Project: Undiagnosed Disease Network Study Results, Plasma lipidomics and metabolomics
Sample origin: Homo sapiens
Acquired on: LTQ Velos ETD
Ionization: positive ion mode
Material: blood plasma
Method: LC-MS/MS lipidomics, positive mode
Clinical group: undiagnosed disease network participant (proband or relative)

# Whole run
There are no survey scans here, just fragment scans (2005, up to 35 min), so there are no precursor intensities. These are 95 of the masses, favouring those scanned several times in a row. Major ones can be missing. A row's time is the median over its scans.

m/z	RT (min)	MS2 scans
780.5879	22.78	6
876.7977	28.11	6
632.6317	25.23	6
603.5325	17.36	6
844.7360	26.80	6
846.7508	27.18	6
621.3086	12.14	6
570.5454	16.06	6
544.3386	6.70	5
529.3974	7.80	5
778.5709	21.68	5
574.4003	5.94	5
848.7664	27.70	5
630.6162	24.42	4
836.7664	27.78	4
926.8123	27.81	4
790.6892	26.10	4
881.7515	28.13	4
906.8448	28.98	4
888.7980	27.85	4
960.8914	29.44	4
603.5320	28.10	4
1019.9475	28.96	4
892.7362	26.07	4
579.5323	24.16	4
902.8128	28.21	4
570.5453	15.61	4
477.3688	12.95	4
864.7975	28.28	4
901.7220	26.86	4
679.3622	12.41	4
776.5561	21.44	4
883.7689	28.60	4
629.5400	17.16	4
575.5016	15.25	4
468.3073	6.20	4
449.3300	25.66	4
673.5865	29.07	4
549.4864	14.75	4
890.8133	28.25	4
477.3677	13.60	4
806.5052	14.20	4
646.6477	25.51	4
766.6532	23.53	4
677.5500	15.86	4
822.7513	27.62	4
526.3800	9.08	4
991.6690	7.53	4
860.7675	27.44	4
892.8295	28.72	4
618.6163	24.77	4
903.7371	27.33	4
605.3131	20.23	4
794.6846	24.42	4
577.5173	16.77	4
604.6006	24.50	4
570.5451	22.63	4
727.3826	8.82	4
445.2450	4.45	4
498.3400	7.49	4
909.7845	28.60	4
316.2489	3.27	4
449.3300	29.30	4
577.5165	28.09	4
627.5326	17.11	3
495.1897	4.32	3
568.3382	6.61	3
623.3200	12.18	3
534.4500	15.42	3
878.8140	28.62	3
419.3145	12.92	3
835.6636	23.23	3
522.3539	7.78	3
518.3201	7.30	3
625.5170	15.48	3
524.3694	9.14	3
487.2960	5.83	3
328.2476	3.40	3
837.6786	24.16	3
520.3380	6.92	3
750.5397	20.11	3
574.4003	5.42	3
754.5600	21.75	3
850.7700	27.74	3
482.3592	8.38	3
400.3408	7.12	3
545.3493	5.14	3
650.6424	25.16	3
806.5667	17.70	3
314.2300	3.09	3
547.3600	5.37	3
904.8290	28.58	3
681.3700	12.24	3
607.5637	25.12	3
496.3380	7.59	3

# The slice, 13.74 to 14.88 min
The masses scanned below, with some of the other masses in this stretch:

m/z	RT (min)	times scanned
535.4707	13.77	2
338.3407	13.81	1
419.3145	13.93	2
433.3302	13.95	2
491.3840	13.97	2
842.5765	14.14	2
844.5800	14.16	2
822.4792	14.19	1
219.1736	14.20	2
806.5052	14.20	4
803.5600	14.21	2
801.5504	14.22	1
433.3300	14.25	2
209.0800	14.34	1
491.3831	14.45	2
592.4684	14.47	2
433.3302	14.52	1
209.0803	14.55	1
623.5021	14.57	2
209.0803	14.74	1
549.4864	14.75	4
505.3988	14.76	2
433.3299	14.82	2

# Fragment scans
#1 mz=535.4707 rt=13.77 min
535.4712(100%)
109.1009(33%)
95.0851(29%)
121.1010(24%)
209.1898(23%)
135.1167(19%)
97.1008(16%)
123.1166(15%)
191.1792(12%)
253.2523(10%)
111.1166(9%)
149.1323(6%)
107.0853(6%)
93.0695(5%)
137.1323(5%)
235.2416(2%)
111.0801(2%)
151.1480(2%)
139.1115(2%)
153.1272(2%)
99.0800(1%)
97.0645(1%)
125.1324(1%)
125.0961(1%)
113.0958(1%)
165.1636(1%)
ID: The ion is C34H63O4+. (p = 0.95). Class: Glycerolipids.
Peaks:
- 535.4712: C34H63O4+ (precursor)
- 253.2523: C17H33O+
- 235.2416: C17H31+
- 209.1898: C14H25O+
- 191.1792: C14H23+
- 153.1272: C10H17O+
- 151.1480: C11H19+
- 149.1323: C11H17+
- 139.1115: C9H15O+
- 137.1323: C10H17+
- 135.1167: C10H15+
- 123.1166: C9H15+
- 121.1010: C9H13+
- 111.1166: C8H15+
- 111.0801: C7H11O+
- 109.1009: C8H13+
- 107.0853: C8H11+
- 99.0800: C6H11O+
- 97.1008: C7H13+
- 97.0645: C6H9O+
- 95.0851: C7H11+
- 93.0695: C7H9+

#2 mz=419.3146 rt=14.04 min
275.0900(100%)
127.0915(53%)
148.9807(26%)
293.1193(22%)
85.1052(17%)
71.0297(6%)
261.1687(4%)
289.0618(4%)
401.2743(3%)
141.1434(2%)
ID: The ion is C26H43O4+. A better scan would help confirm this. Much of the strong signal is not assigned to this ion.

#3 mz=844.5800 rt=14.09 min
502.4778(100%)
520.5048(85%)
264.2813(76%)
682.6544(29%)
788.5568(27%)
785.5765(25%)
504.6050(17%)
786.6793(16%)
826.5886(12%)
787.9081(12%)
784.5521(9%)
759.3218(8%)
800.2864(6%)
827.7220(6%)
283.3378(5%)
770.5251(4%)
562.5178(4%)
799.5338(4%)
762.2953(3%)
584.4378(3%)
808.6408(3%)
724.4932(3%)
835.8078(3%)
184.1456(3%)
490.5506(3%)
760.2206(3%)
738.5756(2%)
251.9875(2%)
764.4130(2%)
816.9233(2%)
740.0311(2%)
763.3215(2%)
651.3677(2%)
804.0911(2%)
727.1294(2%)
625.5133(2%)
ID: Tentative composition C47H84NNaO8P+.

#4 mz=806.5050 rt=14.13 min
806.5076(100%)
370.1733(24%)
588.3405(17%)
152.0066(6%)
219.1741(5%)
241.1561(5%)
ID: Tentatively CC(C)Cc1cc(Cn2c(=O)n(Cc3cc(CC(C)C)c(O)c(C(C)(C)C)c3)c(=O)n(Cc3cc(CC(C)C)c(O)c(C(C)(C)C)c3)c2=O)cc(C(C)(C)C)c1O or a related isomer (C48H69N3O6, [M+Na]+). (p = 0.51). Class: Benzene and substituted derivatives.
Peaks:
- 806.5076: C48H69N3NaO6+ (precursor)
- 370.1733: C18H25N3NaO4+
- 241.1561: C15H22NaO+
- 219.1741: C15H23O+
- 152.0066: C3H3N3NaO3+

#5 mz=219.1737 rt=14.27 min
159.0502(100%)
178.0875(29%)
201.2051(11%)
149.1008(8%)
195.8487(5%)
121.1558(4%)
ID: Tentative composition C15H23O+. A better scan would help confirm this. Much of the strong signal is not assigned to this ion.

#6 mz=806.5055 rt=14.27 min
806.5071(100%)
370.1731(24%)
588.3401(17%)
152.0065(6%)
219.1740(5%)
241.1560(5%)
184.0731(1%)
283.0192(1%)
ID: Tentatively CC(C)Cc1cc(Cn2c(=O)n(Cc3cc(CC(C)C)c(O)c(C(C)(C)C)c3)c(=O)n(Cc3cc(CC(C)C)c(O)c(C(C)(C)C)c3)c2=O)cc(C(C)(C)C)c1O or a related isomer (C48H69N3O6, [M+Na]+). (p = 0.51). Class: Benzene and substituted derivatives.
Peaks:
- 806.5071: C48H69N3NaO6+ (precursor)
- 370.1731: C18H25N3NaO4+
- 241.1560: C15H22NaO+
- 219.1740: C15H23O+
- 152.0065: C3H3N3NaO3+

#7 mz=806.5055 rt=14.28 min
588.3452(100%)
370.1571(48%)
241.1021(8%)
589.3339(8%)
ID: Ion C48H69N3NaO6+, likely [M+Na]+ of C48H69N3O6; structure open. (p = 0.75). Class: Benzene and substituted derivatives. A better scan would help confirm this.
Peaks:
- 588.3452: C38H47NNaO3+

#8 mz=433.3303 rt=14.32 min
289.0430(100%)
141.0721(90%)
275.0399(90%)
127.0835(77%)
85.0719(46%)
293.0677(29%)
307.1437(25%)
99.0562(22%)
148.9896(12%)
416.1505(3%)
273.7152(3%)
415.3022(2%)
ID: The ion is C27H45O4+. A better scan would help confirm this. Much of the strong signal is not assigned to this ion.

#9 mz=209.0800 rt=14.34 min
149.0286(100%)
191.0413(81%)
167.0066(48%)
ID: The ion is C11H13O4+. A better scan would help confirm this. Much of the strong signal is not assigned to this ion.

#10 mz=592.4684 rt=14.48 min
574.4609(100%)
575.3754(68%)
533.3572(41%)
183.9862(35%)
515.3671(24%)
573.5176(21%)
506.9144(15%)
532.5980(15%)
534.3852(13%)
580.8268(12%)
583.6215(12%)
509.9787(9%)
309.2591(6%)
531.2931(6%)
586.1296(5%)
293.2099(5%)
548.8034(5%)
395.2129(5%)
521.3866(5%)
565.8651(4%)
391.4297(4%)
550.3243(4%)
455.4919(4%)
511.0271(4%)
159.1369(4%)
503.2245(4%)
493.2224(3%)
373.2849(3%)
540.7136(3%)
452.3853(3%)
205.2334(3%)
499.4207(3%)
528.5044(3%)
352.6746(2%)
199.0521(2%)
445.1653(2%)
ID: The ion is C32H67NO6P+. A better scan would help confirm this.

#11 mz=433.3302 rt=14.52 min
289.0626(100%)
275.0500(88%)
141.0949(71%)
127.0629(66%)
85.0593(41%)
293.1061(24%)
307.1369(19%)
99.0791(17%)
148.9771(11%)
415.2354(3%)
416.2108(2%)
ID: Tentative composition C27H45O4+. A better scan would help confirm this. Much of the strong signal is not assigned to this ion.

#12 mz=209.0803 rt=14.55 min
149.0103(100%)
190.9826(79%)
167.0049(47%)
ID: The ion is C11H13O4+. A better scan would help confirm this. Much of the strong signal is not assigned to this ion.

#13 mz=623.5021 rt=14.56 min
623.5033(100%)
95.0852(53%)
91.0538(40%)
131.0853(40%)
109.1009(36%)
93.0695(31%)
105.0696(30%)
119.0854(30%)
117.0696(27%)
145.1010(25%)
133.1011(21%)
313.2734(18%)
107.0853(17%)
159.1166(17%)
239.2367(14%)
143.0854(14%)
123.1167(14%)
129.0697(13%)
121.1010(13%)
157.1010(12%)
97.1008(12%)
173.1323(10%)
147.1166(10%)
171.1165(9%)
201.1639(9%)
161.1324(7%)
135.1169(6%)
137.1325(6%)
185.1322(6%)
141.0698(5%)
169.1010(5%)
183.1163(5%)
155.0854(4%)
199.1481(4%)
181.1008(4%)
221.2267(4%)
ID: Ion C41H67O4+, likely [M+H-H2O]+ of C41H68O5; structure open. (p = 0.96). Class: Glycerolipids.
Peaks:
- 623.5033: C41H67O4+ (precursor)
- 313.2734: C19H37O3+
- 239.2367: C16H31O+
- 221.2267: C16H29+
- 201.1639: C15H21+
- 199.1481: C15H19+
- 185.1322: C14H17+
- 183.1163: C14H15+
- 181.1008: C14H13+
- 173.1323: C13H17+
- 171.1165: C13H15+
- 169.1010: C13H13+
- 161.1324: C12H17+
- 159.1166: C12H15+
- 157.1010: C12H13+
- 155.0854: C12H11+
- 147.1166: C11H15+
- 145.1010: C11H13+
- 143.0854: C11H11+
- 141.0698: C11H9+
- 137.1325: C10H17+
- 135.1169: C10H15+
- 133.1011: C10H13+
- 131.0853: C10H11+
- 129.0697: C10H9+
- 123.1167: C9H15+
- 121.1010: C9H13+
- 119.0854: C9H11+
- 117.0696: C9H9+
- 109.1009: C8H13+
- 107.0853: C8H11+
- 105.0696: C8H9+
- 97.1008: C7H13+
- 95.0852: C7H11+
- 93.0695: C7H9+
- 91.0538: C7H7+

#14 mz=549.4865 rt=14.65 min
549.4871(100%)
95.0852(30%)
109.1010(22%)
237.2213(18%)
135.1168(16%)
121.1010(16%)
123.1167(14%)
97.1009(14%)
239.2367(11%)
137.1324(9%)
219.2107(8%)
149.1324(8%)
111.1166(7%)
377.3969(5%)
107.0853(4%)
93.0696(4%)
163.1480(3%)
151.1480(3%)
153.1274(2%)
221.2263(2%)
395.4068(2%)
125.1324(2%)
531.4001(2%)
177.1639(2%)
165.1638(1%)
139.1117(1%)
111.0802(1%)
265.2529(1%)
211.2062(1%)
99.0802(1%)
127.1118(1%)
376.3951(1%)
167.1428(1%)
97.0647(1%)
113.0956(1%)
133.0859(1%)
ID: The ion is C35H65O4+. (p = 0.99). Class: Glycerolipids.
Peaks:
- 549.4871: C35H65O4+ (precursor)
- 239.2367: C16H31O+
- 237.2213: C16H29O+
- 221.2263: C16H29+
- 219.2107: C16H27+
- 177.1639: C13H21+
- 165.1638: C12H21+
- 163.1480: C12H19+
- 153.1274: C10H17O+
- 151.1480: C11H19+
- 149.1324: C11H17+
- 139.1117: C9H15O+
- 137.1324: C10H17+
- 135.1168: C10H15+
- 125.1324: C9H17+
- 123.1167: C9H15+
- 121.1010: C9H13+
- 111.1166: C8H15+
- 111.0802: C7H11O+
- 109.1010: C8H13+
- 107.0853: C8H11+
- 97.1009: C7H13+
- 95.0852: C7H11+
- 93.0696: C7H9+

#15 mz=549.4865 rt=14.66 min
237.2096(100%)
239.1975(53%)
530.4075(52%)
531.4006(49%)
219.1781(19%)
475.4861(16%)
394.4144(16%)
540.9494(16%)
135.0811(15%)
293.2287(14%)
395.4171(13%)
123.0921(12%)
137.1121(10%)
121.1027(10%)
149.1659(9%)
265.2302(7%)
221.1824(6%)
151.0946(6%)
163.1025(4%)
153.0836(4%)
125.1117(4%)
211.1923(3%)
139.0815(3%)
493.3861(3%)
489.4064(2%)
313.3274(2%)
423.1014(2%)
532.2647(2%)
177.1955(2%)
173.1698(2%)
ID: The ion is C35H65O4+. A better scan would help confirm this. Much of the strong signal is not assigned to this ion.

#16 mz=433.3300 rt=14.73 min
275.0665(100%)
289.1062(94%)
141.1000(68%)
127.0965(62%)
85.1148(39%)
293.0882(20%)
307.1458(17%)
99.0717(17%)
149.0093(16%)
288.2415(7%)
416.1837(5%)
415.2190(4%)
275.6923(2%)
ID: Tentative composition C27H45O4+. A better scan would help confirm this. Much of the strong signal is not assigned to this ion.

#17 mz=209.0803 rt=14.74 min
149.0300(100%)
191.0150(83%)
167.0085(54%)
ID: Tentative composition C11H13O4+. Much of the strong signal is not assigned to this ion.

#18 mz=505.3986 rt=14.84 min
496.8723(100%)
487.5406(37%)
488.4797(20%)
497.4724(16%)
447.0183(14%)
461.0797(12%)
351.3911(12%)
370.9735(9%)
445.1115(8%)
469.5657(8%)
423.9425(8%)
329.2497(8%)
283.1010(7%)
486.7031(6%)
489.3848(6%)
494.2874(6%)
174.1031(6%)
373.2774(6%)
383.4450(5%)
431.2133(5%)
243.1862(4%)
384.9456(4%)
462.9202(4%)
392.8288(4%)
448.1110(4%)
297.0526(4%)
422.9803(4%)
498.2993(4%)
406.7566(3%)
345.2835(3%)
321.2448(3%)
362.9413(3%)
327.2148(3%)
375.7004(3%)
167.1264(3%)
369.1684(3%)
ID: Tentative composition C30H53N2O4+. A better scan would help confirm this. Much of the strong signal is not assigned to this ion.

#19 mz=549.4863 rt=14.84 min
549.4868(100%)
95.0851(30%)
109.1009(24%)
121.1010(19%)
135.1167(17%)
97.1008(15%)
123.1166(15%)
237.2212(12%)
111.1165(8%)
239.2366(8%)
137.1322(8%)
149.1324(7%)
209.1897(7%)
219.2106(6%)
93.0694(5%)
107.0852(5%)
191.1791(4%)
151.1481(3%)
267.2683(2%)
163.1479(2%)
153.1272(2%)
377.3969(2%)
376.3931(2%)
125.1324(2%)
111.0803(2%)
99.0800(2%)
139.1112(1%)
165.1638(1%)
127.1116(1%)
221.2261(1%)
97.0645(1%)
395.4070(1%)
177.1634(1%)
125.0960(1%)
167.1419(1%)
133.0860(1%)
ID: The ion is C35H65O4+. (p = 0.99). Class: Glycerolipids.
Peaks:
- 549.4868: C35H65O4+ (precursor)
- 267.2683: C18H35O+
- 239.2366: C16H31O+
- 237.2212: C16H29O+
- 219.2106: C16H27+
- 209.1897: C14H25O+
- 191.1791: C14H23+
- 165.1638: C12H21+
- 163.1479: C12H19+
- 153.1272: C10H17O+
- 151.1481: C11H19+
- 149.1324: C11H17+
- 139.1112: C9H15O+
- 137.1322: C10H17+
- 135.1167: C10H15+
- 127.1116: C8H15O+
- 125.1324: C9H17+
- 123.1166: C9H15+
- 121.1010: C9H13+
- 111.1165: C8H15+
- 111.0803: C7H11O+
- 109.1009: C8H13+
- 107.0852: C8H11+
- 99.0800: C6H11O+
- 97.1008: C7H13+
- 95.0851: C7H11+
- 93.0694: C7H9+

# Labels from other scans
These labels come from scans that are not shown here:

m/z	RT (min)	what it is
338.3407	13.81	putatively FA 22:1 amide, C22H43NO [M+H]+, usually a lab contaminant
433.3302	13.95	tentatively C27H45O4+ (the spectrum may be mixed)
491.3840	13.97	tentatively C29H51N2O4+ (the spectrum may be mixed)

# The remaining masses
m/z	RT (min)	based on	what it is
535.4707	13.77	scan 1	C34H63O4+
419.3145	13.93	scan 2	probably C26H43O4+ (the spectrum may be mixed)
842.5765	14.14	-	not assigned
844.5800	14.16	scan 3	tentatively C47H84NNaO8P+
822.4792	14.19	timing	probably [M+K]+ of the molecule that gives 806.5052 (C48H69N3O6), usually a lab contaminant
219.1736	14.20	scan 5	tentatively C15H23O+ (the spectrum may be mixed)
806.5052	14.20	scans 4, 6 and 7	tentatively CC(C)Cc1cc(Cn2c(=O)n(Cc3cc(CC(C)C)c(O)c(C(C)(C)C)c3)c(=O)n(Cc3cc(CC(C)C)c(O)c(C(C)(C)C)c3)c2=O)cc(C(C)(C)C)c1O or an isomer, C48H69N3O6 [M+Na]+, usually a lab contaminant
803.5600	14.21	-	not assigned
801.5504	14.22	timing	probably [M+NH4]+ of the molecule that gives 806.5052 (C48H69N3O6), usually a lab contaminant
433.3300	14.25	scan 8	probably C27H45O4+ (the spectrum may be mixed)
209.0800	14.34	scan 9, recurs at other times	probably C11H13O4+ (the spectrum may be mixed) (perhaps background, or a peak's tail)
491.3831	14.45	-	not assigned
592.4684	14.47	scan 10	probably C32H67NO6P+
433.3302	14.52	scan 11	tentatively C27H45O4+ (the spectrum may be mixed)
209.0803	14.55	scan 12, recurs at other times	probably C11H13O4+ (the spectrum may be mixed) (perhaps background, or a peak's tail)
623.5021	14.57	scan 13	probably C41H68O5 [M+H-H2O]+
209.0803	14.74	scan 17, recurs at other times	tentatively C11H13O4+ (the spectrum may be mixed) (perhaps background, or a peak's tail)
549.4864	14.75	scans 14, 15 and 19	C35H65O4+
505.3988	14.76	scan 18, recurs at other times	tentatively C30H53N2O4+ (the spectrum may be mixed) (perhaps background, or a peak's tail)
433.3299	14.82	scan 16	tentatively C27H45O4+ (the spectrum may be mixed)

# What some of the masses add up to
- At 14.20 min, 3 masses probably come from one molecule, tentatively CC(C)Cc1cc(Cn2c(=O)n(Cc3cc(CC(C)C)c(O)c(C(C)(C)C)c3)c(=O)n(Cc3cc(CC(C)C)c(O)c(C(C)(C)C)c3)c2=O)cc(C(C)(C)C)c1O or an isomer (C48H69N3O6), usually a lab contaminant: 806.5052 [M+Na]+, 801.5504 [M+NH4]+ and 822.4792 [M+K]+.